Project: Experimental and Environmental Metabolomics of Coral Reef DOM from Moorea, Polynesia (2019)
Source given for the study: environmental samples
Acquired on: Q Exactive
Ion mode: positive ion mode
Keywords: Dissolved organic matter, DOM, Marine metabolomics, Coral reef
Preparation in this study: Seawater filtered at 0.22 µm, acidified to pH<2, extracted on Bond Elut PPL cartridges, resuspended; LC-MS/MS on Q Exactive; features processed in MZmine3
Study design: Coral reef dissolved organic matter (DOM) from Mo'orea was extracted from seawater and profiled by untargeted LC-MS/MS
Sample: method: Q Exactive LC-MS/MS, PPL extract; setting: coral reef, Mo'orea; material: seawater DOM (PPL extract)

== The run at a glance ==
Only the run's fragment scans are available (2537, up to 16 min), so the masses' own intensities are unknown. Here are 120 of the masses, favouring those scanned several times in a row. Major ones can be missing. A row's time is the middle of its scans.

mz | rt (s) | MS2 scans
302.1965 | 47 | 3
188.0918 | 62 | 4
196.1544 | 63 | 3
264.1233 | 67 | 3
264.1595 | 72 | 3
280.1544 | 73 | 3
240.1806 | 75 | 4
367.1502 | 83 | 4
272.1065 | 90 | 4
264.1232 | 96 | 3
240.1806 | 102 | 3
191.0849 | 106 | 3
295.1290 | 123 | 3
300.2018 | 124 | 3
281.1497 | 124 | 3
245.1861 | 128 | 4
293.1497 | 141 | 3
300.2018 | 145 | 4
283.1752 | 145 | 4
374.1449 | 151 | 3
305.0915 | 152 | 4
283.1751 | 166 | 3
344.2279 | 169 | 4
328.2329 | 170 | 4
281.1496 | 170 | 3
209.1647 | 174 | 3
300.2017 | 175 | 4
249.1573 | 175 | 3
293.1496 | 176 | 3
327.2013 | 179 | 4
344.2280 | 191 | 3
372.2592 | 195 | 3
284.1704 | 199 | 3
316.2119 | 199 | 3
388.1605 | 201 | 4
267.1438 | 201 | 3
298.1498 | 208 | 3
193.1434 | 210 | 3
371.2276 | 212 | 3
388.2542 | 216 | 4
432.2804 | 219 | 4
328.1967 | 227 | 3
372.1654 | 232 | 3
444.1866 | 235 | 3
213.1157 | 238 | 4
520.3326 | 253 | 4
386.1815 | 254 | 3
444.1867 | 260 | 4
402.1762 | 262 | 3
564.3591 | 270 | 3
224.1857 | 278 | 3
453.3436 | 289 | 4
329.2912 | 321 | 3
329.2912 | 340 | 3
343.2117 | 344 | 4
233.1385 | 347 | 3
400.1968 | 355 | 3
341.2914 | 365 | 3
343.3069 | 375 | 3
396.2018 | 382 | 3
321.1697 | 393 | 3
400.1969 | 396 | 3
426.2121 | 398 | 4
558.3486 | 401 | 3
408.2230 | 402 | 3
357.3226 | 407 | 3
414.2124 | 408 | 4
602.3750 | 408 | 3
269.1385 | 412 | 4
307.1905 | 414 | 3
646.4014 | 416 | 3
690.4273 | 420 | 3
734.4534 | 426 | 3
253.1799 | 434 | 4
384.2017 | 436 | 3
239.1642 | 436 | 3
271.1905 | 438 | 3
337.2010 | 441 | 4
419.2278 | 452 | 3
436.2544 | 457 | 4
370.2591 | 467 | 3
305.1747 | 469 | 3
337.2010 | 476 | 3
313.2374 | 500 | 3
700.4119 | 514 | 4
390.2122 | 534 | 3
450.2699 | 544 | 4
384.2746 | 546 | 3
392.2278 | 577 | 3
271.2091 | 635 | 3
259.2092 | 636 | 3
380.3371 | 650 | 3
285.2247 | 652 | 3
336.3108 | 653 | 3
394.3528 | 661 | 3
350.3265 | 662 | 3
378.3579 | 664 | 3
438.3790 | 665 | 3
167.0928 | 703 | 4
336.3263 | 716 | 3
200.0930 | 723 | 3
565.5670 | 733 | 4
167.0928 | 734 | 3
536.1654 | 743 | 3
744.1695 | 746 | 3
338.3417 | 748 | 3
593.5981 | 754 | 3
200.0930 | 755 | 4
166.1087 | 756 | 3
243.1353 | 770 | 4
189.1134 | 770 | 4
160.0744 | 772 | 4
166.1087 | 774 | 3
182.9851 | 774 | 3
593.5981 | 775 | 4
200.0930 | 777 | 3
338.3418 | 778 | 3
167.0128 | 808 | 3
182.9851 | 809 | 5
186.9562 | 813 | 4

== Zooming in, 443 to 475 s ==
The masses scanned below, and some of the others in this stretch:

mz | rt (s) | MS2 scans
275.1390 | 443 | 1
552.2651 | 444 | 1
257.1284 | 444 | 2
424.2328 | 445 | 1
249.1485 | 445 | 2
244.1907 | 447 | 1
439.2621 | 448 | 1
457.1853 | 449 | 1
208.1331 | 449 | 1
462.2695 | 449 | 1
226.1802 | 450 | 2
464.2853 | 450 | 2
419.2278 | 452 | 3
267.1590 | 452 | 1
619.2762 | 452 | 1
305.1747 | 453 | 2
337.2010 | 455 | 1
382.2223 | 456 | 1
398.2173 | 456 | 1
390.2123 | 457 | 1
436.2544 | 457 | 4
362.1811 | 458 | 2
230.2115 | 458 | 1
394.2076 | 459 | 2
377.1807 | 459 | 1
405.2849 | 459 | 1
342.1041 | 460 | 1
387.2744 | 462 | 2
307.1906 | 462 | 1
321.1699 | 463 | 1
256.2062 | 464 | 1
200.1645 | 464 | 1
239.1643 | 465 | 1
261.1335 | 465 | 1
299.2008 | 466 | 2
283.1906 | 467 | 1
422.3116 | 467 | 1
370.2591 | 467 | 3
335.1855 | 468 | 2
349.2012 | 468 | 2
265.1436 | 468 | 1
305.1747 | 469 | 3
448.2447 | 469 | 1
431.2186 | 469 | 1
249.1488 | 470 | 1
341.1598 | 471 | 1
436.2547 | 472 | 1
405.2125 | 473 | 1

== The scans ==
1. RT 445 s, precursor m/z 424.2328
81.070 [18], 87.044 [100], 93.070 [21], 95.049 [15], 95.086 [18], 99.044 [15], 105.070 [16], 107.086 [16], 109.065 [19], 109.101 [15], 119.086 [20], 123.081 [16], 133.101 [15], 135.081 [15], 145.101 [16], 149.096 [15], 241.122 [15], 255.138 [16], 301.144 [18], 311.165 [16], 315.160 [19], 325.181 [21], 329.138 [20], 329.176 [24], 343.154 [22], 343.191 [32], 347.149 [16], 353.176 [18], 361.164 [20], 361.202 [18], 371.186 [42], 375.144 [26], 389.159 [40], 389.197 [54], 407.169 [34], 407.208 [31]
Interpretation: Likely formula C22H30O7 ([M+NH4]+, ion C22H34NO7+). Confidence 0.88.
Annotated peaks: 389.197 C22H29O6+ (loss of H2O + NH3); 371.186 C22H27O5+ (loss of 2 H2O + NH3); 361.164 C20H25O6+; 353.176 C22H25O4+; 347.149 C19H23O6+; 343.191 C21H27O4+; 343.154 C20H23O5+; 329.176 C20H25O4+; 329.138 C19H21O5+; 325.181 C21H25O3+; 315.160 C19H23O4+; 311.165 C20H23O3+; 149.096 C10H13O+; 145.101 C11H13+; 135.081 C9H11O+; 133.101 C10H13+; 123.081 C8H11O+; 119.086 C9H11+; 109.101 C8H13+; 109.065 C7H9O+; 107.086 C8H11+; 105.070 C8H9+; 99.044 C5H7O2+; 95.086 C7H11+; 95.049 C6H7O+; 93.070 C7H9+; 87.044 C4H7O2+; 81.070 C6H9+

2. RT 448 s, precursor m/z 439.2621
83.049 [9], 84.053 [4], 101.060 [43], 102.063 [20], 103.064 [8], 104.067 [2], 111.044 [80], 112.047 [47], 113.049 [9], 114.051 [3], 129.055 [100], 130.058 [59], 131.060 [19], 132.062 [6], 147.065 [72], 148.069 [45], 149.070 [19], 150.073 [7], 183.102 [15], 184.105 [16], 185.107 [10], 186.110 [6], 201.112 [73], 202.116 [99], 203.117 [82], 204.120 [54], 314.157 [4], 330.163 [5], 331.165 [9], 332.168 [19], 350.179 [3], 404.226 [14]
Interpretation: Precursor loses H2O + NH3 to 404.226. Low-mass fragments fit 147.065 C6H11O4+, 129.055 C6H9O3+, 111.044 C6H7O2+, 101.060 C5H9O2+, 83.049 C5H7O+.

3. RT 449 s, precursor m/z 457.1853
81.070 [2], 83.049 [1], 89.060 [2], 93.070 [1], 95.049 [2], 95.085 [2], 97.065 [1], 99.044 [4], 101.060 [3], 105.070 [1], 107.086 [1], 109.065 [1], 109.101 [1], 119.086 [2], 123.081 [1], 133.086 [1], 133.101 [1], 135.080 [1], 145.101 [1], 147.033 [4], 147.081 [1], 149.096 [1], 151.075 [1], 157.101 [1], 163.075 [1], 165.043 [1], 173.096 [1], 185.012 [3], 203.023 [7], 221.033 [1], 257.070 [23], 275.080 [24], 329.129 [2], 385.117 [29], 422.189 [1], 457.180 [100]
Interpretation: Low-mass fragments fit 119.086 C9H11+, 107.086 C8H11+, 101.060 C5H9O2+, 99.044 C5H7O2+, 95.085 C7H11+, 95.049 C6H7O+, 89.060 C4H9O2+, 81.070 C6H9+.

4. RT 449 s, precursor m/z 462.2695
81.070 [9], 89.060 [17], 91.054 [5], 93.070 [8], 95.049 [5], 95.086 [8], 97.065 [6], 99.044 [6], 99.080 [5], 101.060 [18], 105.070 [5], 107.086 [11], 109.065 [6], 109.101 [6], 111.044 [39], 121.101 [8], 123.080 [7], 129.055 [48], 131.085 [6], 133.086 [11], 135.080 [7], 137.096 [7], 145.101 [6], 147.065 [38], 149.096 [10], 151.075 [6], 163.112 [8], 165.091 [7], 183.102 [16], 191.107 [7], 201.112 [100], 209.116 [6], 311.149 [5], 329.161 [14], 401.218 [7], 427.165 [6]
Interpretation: Likely formula C22H36O9 ([M+NH4]+, ion C22H40NO9+). Confidence 0.79.
Annotated peaks: 401.218 C20H33O8+ (loss of C2H7NO); 201.112 C10H17O4+; 191.107 C12H15O2+; 183.102 C10H15O3+; 165.091 C10H13O2+; 163.112 C11H15O+; 151.075 C9H11O2+; 149.096 C10H13O+; 147.065 C6H11O4+; 145.101 C11H13+; 137.096 C9H13O+; 135.080 C9H11O+; 133.086 C6H13O3+; 131.085 C10H11+; 129.055 C6H9O3+; 123.080 C8H11O+; 121.101 C9H13+; 111.044 C6H7O2+; 109.101 C8H13+; 109.065 C7H9O+; 107.086 C8H11+; 105.070 C8H9+; 101.060 C5H9O2+; 99.080 C6H11O+; 99.044 C5H7O2+; 97.065 C6H9O+; 95.086 C7H11+; 95.049 C6H7O+; 93.070 C7H9+; 91.054 C7H7+; 89.060 C4H9O2+; 81.070 C6H9+

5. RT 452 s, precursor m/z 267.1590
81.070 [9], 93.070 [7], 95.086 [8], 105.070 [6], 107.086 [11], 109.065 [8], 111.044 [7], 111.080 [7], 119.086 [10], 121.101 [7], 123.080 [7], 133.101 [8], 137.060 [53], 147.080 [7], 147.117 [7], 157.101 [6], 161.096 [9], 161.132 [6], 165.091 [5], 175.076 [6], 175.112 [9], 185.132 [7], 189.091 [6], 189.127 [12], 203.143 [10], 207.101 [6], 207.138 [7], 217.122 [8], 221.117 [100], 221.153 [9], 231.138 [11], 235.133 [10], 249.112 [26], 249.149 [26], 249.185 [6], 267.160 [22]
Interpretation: The ion is C15H23O4+. This scan alone may not settle the call. Confidence 0.96.
Annotated peaks: 267.160 C15H23O4+ precursor; 249.149 C15H21O3+ (loss of H2O); 235.133 C14H19O3+ (loss of CH4O); 231.138 C15H19O2+ (loss of 2 H2O); 221.153 C14H21O2+ (loss of CH2O2); 221.117 C13H17O3+ (loss of C2H6O); 217.122 C14H17O2+; 207.138 C13H19O2+ (loss of C2H4O2); 207.101 C12H15O3+ (loss of C3H8O); 203.143 C14H19O+ (loss of CH2O2 + H2O); 189.127 C13H17O+ (loss of C2H6O3); 189.091 C12H13O2+; 185.132 C14H17+; 175.112 C12H15O+ (loss of C3H8O3); 165.091 C10H13O2+; 161.132 C12H17+; 161.096 C11H13O+; 157.101 C12H13+; 147.117 C11H15+; 147.080 C10H11O+; 137.060 C8H9O2+; 133.101 C10H13+; 123.080 C8H11O+; 121.101 C9H13+; 119.086 C9H11+; 111.080 C7H11O+; 111.044 C6H7O2+; 109.065 C7H9O+; 107.086 C8H11+; 105.070 C8H9+; 95.086 C7H11+; 93.070 C7H9+; 81.070 C6H9+

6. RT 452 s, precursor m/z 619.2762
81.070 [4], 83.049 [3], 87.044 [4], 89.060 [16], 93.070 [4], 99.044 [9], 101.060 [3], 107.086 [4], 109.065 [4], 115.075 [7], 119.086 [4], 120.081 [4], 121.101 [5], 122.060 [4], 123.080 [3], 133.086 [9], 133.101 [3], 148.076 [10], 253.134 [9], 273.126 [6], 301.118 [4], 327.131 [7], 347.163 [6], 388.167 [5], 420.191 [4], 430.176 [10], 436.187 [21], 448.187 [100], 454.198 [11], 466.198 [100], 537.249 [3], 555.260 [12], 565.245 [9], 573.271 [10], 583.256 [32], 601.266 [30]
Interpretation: Likely formula C33H38N4O8 ([M+H]+, ion C33H39N4O8+). Confidence 0.99. Class: Tetrapyrroles and derivatives.
Annotated peaks: 601.266 C33H37N4O7+ (loss of H2O); 583.256 C33H35N4O6+ (loss of 2 H2O); 573.271 C32H37N4O6+ (loss of CH2O2); 565.245 C33H33N4O5+ (loss of 3 H2O); 555.260 C32H35N4O5+ (loss of CH2O2 + H2O); 466.198 C25H28N3O6+; 454.198 C24H28N3O6+; 448.187 C25H26N3O5+; 436.187 C24H26N3O5+; 430.176 C25H24N3O4+; 420.191 C24H26N3O4+; 388.167 C23H22N3O3+; 301.118 C16H17N2O4+; 253.134 C16H17N2O+; 148.076 C9H10NO+; 122.060 C7H8NO+; 121.101 C9H13+; 120.081 C8H10N+; 119.086 C9H11+; 115.075 C6H11O2+; 99.044 C5H7O2+; 87.044 C4H7O2+

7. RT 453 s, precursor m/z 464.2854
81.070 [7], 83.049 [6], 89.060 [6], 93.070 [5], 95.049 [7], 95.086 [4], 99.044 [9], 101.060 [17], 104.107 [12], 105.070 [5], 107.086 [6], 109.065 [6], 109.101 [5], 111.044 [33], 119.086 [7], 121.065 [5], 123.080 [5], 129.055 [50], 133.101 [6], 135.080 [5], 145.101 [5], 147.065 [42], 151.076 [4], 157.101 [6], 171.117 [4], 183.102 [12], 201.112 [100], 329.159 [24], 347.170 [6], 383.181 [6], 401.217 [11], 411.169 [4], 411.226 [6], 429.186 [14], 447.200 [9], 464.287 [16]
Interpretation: Likely formula C22H38O9 ([M+NH4]+, ion C22H42NO9+). Confidence 0.86.
Annotated peaks: 464.287 C22H42NO9+ precursor; 401.217 C20H33O8+; 347.170 C16H27O8+; 201.112 C10H17O4+; 183.102 C10H15O3+; 171.117 C13H15+; 157.101 C12H13+; 151.076 C9H11O2+; 147.065 C6H11O4+; 145.101 C11H13+; 135.080 C9H11O+; 133.101 C10H13+; 129.055 C6H9O3+; 123.080 C8H11O+; 121.065 C8H9O+; 119.086 C9H11+; 111.044 C6H7O2+; 109.101 C8H13+; 109.065 C7H9O+; 107.086 C8H11+; 105.070 C8H9+; 101.060 C5H9O2+; 99.044 C5H7O2+; 95.086 C7H11+; 95.049 C6H7O+; 93.070 C7H9+; 89.060 C4H9O2+; 83.049 C5H7O+; 81.070 C6H9+

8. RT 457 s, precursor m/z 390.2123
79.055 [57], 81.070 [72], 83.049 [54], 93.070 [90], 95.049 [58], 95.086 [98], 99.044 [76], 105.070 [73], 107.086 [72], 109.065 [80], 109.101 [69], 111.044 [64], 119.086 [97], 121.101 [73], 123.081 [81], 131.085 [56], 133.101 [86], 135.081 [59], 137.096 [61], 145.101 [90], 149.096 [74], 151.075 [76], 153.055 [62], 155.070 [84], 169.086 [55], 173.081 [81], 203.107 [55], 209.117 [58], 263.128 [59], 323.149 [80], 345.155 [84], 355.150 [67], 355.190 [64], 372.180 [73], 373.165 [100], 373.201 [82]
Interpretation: Likely formula C18H28O8 ([M+NH4]+, ion C18H32NO8+). This scan alone may not settle the call. Confidence 0.89.
Annotated peaks: 345.155 C16H25O8+ (loss of C2H7N); 323.149 C17H23O6+; 263.128 C15H19O4+; 209.117 C12H17O3+; 203.107 C13H15O2+; 173.081 C8H13O4+; 169.086 C9H13O3+; 155.070 C8H11O3+; 153.055 C8H9O3+; 151.075 C9H11O2+; 149.096 C10H13O+; 145.101 C11H13+; 137.096 C9H13O+; 135.081 C9H11O+; 133.101 C10H13+; 131.085 C10H11+; 123.081 C8H11O+; 121.101 C9H13+; 119.086 C9H11+; 111.044 C6H7O2+; 109.101 C8H13+; 109.065 C7H9O+; 107.086 C8H11+; 105.070 C8H9+; 99.044 C5H7O2+; 95.086 C7H11+; 95.049 C6H7O+; 93.070 C7H9+; 83.049 C5H7O+; 81.070 C6H9+; 79.055 C6H7+

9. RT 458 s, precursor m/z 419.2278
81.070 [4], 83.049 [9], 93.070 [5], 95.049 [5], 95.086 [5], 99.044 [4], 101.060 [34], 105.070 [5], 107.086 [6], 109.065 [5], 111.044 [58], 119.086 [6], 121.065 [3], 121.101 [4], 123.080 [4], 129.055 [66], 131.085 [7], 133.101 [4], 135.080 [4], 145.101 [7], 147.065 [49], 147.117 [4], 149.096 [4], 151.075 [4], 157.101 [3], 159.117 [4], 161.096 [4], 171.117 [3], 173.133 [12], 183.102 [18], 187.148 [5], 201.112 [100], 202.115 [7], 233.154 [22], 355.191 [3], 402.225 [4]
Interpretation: Tentatively (AA-BD)2 linear, O=C(O)CCCCC(=O)OCCCCOC(=O)CCCCC(=O)OCCCCO (C20H34O9, [M+H]+). Confidence 0.59.
Chance of each structure for C20H34O9 [M+H]+: (AA-BD)2 linear, O=C(O)CCCCC(=O)OCCCCOC(=O)CCCCC(=O)OCCCCO 59%; none of these 41%
Annotated peaks: 201.112 C10H17O4+; 187.148 C14H19+; 183.102 C10H15O3+; 173.133 C13H17+; 159.117 C12H15+; 147.065 C6H11O4+; 145.101 C11H13+; 135.080 C9H11O+; 131.085 C10H11+; 129.055 C6H9O3+; 121.101 C9H13+; 119.086 C9H11+; 111.044 C6H7O2+; 109.065 C7H9O+; 107.086 C8H11+; 105.070 C8H9+; 101.060 C5H9O2+; 95.086 C7H11+; 95.049 C6H7O+; 93.070 C7H9+; 83.049 C5H7O+; 81.070 C6H9+

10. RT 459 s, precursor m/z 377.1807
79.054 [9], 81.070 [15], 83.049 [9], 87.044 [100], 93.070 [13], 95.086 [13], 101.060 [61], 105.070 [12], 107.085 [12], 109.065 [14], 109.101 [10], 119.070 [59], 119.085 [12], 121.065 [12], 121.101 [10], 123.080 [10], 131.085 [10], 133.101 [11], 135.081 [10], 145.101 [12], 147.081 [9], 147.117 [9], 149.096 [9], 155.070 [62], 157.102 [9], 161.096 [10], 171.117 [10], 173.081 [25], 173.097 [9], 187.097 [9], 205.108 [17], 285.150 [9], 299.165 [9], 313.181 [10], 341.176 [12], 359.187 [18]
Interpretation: Likely formula C17H28O9 ([M+H]+, ion C17H29O9+). Confidence 0.86.
Chance of each structure for C17H28O9 [M+H]+: COC(=O)CC(C)OC(=O)CC(C)OC(=O)CC(C)OC(=O)CC(C)O (in silico) 6%; COC(C)CC(=O)OC(C)CC(=O)OC(C)CC(=O)OC(C)CC(=O)O (in silico) 4%; none of these 90%
Annotated peaks: 205.108 C9H17O5+; 187.097 C9H15O4+; 173.097 C12H13O+; 173.081 C8H13O4+; 171.117 C13H15+; 161.096 C11H13O+; 157.102 C12H13+; 155.070 C8H11O3+; 149.096 C10H13O+; 147.117 C11H15+; 147.081 C10H11O+; 145.101 C11H13+; 135.081 C9H11O+; 133.101 C10H13+; 131.085 C10H11+; 123.080 C8H11O+; 121.101 C9H13+; 121.065 C8H9O+; 119.085 C9H11+; 119.070 C5H11O3+; 109.101 C8H13+; 109.065 C7H9O+; 107.085 C8H11+; 105.070 C8H9+; 101.060 C5H9O2+; 95.086 C7H11+; 93.070 C7H9+; 87.044 C4H7O2+; 83.049 C5H7O+; 81.070 C6H9+; 79.054 C6H7+

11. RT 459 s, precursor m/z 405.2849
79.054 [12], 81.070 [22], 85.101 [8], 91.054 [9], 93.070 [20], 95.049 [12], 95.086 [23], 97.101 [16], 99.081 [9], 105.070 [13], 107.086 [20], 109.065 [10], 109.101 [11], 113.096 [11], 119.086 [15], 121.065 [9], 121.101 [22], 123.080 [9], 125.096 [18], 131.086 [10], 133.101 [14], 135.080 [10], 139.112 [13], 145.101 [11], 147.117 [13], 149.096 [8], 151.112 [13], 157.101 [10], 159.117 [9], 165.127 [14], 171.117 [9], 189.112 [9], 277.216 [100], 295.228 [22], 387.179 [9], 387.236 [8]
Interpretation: Tentatively the lipid MG 18:1;O3 (C21H40O7, [M+H]+). Confidence 0.51.
Annotated peaks: 295.228 C18H31O3+; 277.216 C18H29O2+; 189.112 C9H17O4+; 171.117 C13H15+; 165.127 C11H17O+; 159.117 C12H15+; 157.101 C12H13+; 151.112 C10H15O+; 149.096 C10H13O+; 147.117 C11H15+; 145.101 C11H13+; 139.112 C9H15O+; 135.080 C9H11O+; 133.101 C10H13+; 131.086 C10H11+; 125.096 C8H13O+; 123.080 C8H11O+; 121.101 C9H13+; 121.065 C8H9O+; 119.086 C9H11+; 113.096 C7H13O+; 109.101 C8H13+; 109.065 C7H9O+; 107.086 C8H11+; 105.070 C8H9+; 99.081 C6H11O+; 97.101 C7H13+; 95.086 C7H11+; 95.049 C6H7O+; 93.070 C7H9+; 91.054 C7H7+; 85.101 C6H13+; 81.070 C6H9+; 79.054 C6H7+

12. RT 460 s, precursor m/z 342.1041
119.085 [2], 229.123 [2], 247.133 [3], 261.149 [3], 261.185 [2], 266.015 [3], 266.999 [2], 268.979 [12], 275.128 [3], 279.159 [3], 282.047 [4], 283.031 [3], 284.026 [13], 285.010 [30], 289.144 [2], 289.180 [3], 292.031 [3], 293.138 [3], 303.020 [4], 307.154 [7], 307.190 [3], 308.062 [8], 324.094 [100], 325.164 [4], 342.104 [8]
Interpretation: Candidate ion formulas, none certain: C21H13FN3O+, score 0.61. Top candidate: [M+H]+ of C21H12FN3O. Precursor loses H2O to 324.094.

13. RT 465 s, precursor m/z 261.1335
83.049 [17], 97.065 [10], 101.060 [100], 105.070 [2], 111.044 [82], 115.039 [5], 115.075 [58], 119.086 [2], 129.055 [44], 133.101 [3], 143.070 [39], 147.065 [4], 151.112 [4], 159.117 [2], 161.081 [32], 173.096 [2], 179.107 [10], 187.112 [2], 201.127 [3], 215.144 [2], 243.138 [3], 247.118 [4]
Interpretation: Likely formula C12H20O6 ([M+H]+, ion C12H21O6+). Confidence 0.90.
Annotated peaks: 179.107 C11H15O2+; 161.081 C7H13O4+; 147.065 C6H11O4+; 143.070 C7H11O3+; 129.055 C6H9O3+; 115.075 C6H11O2+; 115.039 C5H7O3+; 111.044 C6H7O2+; 101.060 C5H9O2+; 97.065 C6H9O+; 83.049 C5H7O+

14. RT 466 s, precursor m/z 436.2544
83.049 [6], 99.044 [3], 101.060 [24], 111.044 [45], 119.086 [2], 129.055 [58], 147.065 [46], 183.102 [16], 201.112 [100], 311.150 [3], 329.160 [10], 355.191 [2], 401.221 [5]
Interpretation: Tentatively (AA-BD)2 linear, O=C(O)CCCCC(=O)OCCCCOC(=O)CCCCC(=O)OCCCCO (C20H34O9, [M+NH4]+). Confidence 0.62. Class: Hydroxy acids and derivatives.
Chance of each structure for C20H34O9 [M+NH4]+: (AA-BD)2 linear, O=C(O)CCCCC(=O)OCCCCOC(=O)CCCCC(=O)OCCCCO 62%; none of these 38%
Annotated peaks: 201.112 C10H17O4+; 183.102 C10H15O3+; 147.065 C6H11O4+; 129.055 C6H9O3+; 111.044 C6H7O2+; 101.060 C5H9O2+; 83.049 C5H7O+

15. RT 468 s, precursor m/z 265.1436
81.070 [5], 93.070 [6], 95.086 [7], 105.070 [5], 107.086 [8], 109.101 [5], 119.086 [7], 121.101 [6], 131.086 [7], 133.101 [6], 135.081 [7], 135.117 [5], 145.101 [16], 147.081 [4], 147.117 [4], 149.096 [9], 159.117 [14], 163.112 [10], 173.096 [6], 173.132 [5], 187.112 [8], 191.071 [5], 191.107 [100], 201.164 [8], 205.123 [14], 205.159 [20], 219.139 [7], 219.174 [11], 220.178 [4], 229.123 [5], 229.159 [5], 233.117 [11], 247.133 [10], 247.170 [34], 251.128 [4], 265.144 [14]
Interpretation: Likely formula C15H20O4 ([M+H]+, ion C15H21O4+). Confidence 0.72.
Annotated peaks: 265.144 C15H21O4+ precursor; 251.128 C14H19O4+ (loss of CH2); 247.133 C15H19O3+ (loss of H2O); 233.117 C14H17O3+ (loss of CH4O); 229.123 C15H17O2+ (loss of 2 H2O); 219.139 C14H19O2+ (loss of CH2O2); 205.123 C13H17O2+ (loss of C2H4O2); 191.107 C12H15O2+ (loss of C3H6O2); 191.071 C11H11O3+ (loss of C4H10O); 187.112 C13H15O+ (loss of C2H6O3); 173.132 C13H17+ (loss of C2H4O4); 173.096 C12H13O+ (loss of C3H8O3); 163.112 C11H15O+; 159.117 C12H15+; 149.096 C10H13O+; 147.117 C11H15+; 147.081 C10H11O+; 145.101 C11H13+; 135.117 C10H15+; 135.081 C9H11O+; 133.101 C10H13+; 131.086 C10H11+; 121.101 C9H13+; 119.086 C9H11+; 109.101 C8H13+; 107.086 C8H11+; 105.070 C8H9+; 95.086 C7H11+; 93.070 C7H9+; 81.070 C6H9+

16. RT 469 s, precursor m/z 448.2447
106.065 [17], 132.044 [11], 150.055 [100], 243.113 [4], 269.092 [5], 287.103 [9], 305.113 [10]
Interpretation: Tentative composition C23H34N3O6+. Confidence 0.62.
Chance of each structure for C23H30N2O6 [M+NH4]+: O=C(Nc1ccc(Cc2ccc(NC(=O)OCCCCO)cc2)cc1)OCCCCO 14%; none of these 86%
Annotated peaks: 305.113 C15H17N2O5+; 287.103 C15H15N2O4+; 150.055 C8H8NO2+; 132.044 C8H6NO+; 106.065 C7H8N+

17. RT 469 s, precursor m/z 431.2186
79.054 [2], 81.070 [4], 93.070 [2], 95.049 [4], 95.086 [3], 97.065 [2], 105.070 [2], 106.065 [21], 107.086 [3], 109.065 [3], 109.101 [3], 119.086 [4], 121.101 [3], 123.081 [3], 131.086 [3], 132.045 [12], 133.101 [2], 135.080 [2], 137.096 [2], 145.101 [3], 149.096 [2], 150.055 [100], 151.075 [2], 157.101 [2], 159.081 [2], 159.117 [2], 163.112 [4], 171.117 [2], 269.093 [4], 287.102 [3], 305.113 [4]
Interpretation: Likely formula C23H30N2O6 ([M+H]+, ion C23H31N2O6+). Confidence 0.88. Class: Benzene and substituted derivatives.
Chance of each structure for C23H30N2O6 [M+H]+: O=C(Nc1ccc(Cc2ccc(NC(=O)OCCCCO)cc2)cc1)OCCCCO 11%; CC(C)(CO)OC(=O)Nc1ccc(Cc2ccc(NC(=O)OC(C)(C)CO)cc2)cc1 (in silico) 3%; none of these 86%
Annotated peaks: 305.113 C15H17N2O5+; 269.093 C15H13N2O3+; 150.055 C8H8NO2+; 132.045 C8H6NO+; 106.065 C7H8N+

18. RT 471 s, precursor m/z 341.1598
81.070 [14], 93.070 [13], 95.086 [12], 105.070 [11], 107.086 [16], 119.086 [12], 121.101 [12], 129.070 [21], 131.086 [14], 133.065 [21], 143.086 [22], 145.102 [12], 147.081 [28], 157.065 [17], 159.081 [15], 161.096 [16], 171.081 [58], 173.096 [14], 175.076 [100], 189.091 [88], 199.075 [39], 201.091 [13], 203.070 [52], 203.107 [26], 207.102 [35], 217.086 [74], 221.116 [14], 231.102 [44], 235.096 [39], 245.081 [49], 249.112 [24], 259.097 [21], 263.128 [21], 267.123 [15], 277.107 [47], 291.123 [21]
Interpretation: The ion is C17H25O7+. Confidence 0.98.
Annotated peaks: 291.123 C16H19O5+; 277.107 C15H17O5+; 267.123 C14H19O5+ (loss of C3H6O2); 263.128 C15H19O4+ (loss of C2H6O3); 259.097 C15H15O4+; 249.112 C14H17O4+ (loss of C3H8O3); 245.081 C14H13O4+; 235.096 C13H15O4+; 231.102 C14H15O3+; 221.116 C13H17O3+; 207.102 C12H15O3+; 203.107 C13H15O2+; 189.091 C12H13O2+; 175.076 C11H11O2+; 173.096 C12H13O+; 171.081 C12H11O+; 161.096 C11H13O+; 159.081 C11H11O+; 157.065 C11H9O+; 147.081 C10H11O+; 145.102 C11H13+; 143.086 C11H11+; 133.065 C9H9O+; 131.086 C10H11+; 129.070 C10H9+; 121.101 C9H13+; 119.086 C9H11+; 107.086 C8H11+; 105.070 C8H9+; 95.086 C7H11+; 93.070 C7H9+; 81.070 C6H9+

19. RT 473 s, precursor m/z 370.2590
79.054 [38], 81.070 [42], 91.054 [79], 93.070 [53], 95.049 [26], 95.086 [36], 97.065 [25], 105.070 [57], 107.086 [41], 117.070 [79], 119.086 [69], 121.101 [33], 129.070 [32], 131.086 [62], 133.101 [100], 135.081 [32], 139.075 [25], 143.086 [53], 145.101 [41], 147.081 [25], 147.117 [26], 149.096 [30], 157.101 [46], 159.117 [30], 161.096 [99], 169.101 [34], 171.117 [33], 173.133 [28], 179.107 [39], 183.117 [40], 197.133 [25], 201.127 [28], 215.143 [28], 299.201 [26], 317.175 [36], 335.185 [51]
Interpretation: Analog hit: 7-hydroxy-1,4a-dimethyl-9-oxo-7-propan-2-yl-2,3,4,4b,5,6,10,10a-octahydrophenanthrene-1-carboxylic acid | CC(C)C1(O)C=C2C(=O)CC3C(C)(C(=O)O)CCCC3(C)C2CC1 | [M+NH4]+ | delta +18.0106 | +H2O. Ion formula C20H36NO5+. The link is tentative.
Annotated peaks: 201.127 C14H17O+; 197.133 C15H17+; 183.117 C14H15+; 173.133 C13H17+; 171.117 C13H15+; 169.101 C13H13+; 161.096 C11H13O+; 159.117 C12H15+; 157.101 C12H13+; 149.096 C10H13O+; 147.117 C11H15+; 147.081 C10H11O+; 145.101 C11H13+; 143.086 C11H11+; 139.075 C8H11O2+; 135.081 C9H11O+; 133.101 C10H13+; 131.086 C10H11+; 129.070 C10H9+; 121.101 C9H13+; 119.086 C9H11+; 117.070 C9H9+; 107.086 C8H11+; 105.070 C8H9+; 97.065 C6H9O+; 95.086 C7H11+; 95.049 C6H7O+; 93.070 C7H9+; 91.054 C7H7+; 81.070 C6H9+; 79.054 C6H7+

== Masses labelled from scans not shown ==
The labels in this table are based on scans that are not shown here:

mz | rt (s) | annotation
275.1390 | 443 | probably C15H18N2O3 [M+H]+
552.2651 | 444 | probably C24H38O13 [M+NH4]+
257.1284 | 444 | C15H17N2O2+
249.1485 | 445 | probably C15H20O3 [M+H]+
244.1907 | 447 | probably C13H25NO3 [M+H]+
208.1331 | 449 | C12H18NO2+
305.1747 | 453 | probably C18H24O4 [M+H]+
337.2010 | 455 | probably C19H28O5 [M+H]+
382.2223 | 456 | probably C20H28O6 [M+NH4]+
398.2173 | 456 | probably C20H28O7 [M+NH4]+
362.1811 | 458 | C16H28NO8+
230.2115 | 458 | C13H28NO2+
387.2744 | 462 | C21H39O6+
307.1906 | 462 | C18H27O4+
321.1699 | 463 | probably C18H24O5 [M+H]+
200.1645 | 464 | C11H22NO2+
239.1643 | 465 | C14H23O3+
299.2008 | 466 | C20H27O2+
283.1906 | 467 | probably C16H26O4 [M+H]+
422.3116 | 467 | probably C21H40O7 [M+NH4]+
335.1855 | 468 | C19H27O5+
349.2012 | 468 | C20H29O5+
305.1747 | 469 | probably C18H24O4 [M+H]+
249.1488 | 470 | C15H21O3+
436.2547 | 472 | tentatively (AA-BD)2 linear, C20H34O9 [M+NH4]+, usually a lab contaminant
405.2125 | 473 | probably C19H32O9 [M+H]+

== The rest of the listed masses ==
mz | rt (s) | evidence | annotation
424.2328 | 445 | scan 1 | probably C22H30O7 [M+NH4]+
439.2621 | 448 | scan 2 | unknown
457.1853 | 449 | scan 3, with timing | probably [M+K]+ of the molecule that gives 419.2278 (tentatively (AA-BD)2 linear), usually a lab contaminant
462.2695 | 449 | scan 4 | probably C22H36O9 [M+NH4]+
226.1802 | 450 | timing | probably [M+H-H2O]+ of the molecule that gives 244.1907 (C13H25NO3)
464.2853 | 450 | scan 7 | probably C22H38O9 [M+NH4]+
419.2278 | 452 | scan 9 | tentatively (AA-BD)2 linear, C20H34O9 [M+H]+, usually a lab contaminant
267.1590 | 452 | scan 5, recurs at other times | probably C15H23O4+ (perhaps background, or a peak's tail)
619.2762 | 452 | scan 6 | probably C33H38N4O8 [M+H]+
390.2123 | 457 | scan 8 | probably C18H28O8 [M+NH4]+
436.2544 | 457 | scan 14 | tentatively (AA-BD)2 linear, C20H34O9 [M+NH4]+, usually a lab contaminant
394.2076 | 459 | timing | probably [M+NH4]+ of the molecule that gives 377.1807 (C17H28O9)
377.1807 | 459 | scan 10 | probably C17H28O9 [M+H]+
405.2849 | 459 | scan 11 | tentatively MG 18:1;O3, C21H40O7 [M+H]+
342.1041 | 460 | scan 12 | unknown
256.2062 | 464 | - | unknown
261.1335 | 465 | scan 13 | probably C12H20O6 [M+H]+
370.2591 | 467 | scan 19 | C20H36NO5+
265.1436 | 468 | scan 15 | probably C15H20O4 [M+H]+
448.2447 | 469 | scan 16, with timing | probably [M+NH4]+ of the molecule that gives 431.2186 (C23H30N2O6)
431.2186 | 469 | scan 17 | probably C23H30N2O6 [M+H]+
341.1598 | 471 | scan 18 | C17H25O7+

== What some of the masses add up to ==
- At 447 s, 2 masses probably come from one molecule, C13H25NO3: 244.1907 [M+H]+ and 226.1802 [M+H-H2O]+.
- At 452 s, 2 masses probably come from one molecule, tentatively (AA-BD)2 linear (C20H34O9), usually a lab contaminant: 419.2278 [M+H]+ and 457.1853 [M+K]+.
- At 459 s, 2 masses probably come from one molecule, C17H28O9: 377.1807 [M+H]+ and 394.2076 [M+NH4]+.
- At 469 s, 2 masses probably come from one molecule, C23H30N2O6: 431.2186 [M+H]+ and 448.2447 [M+NH4]+.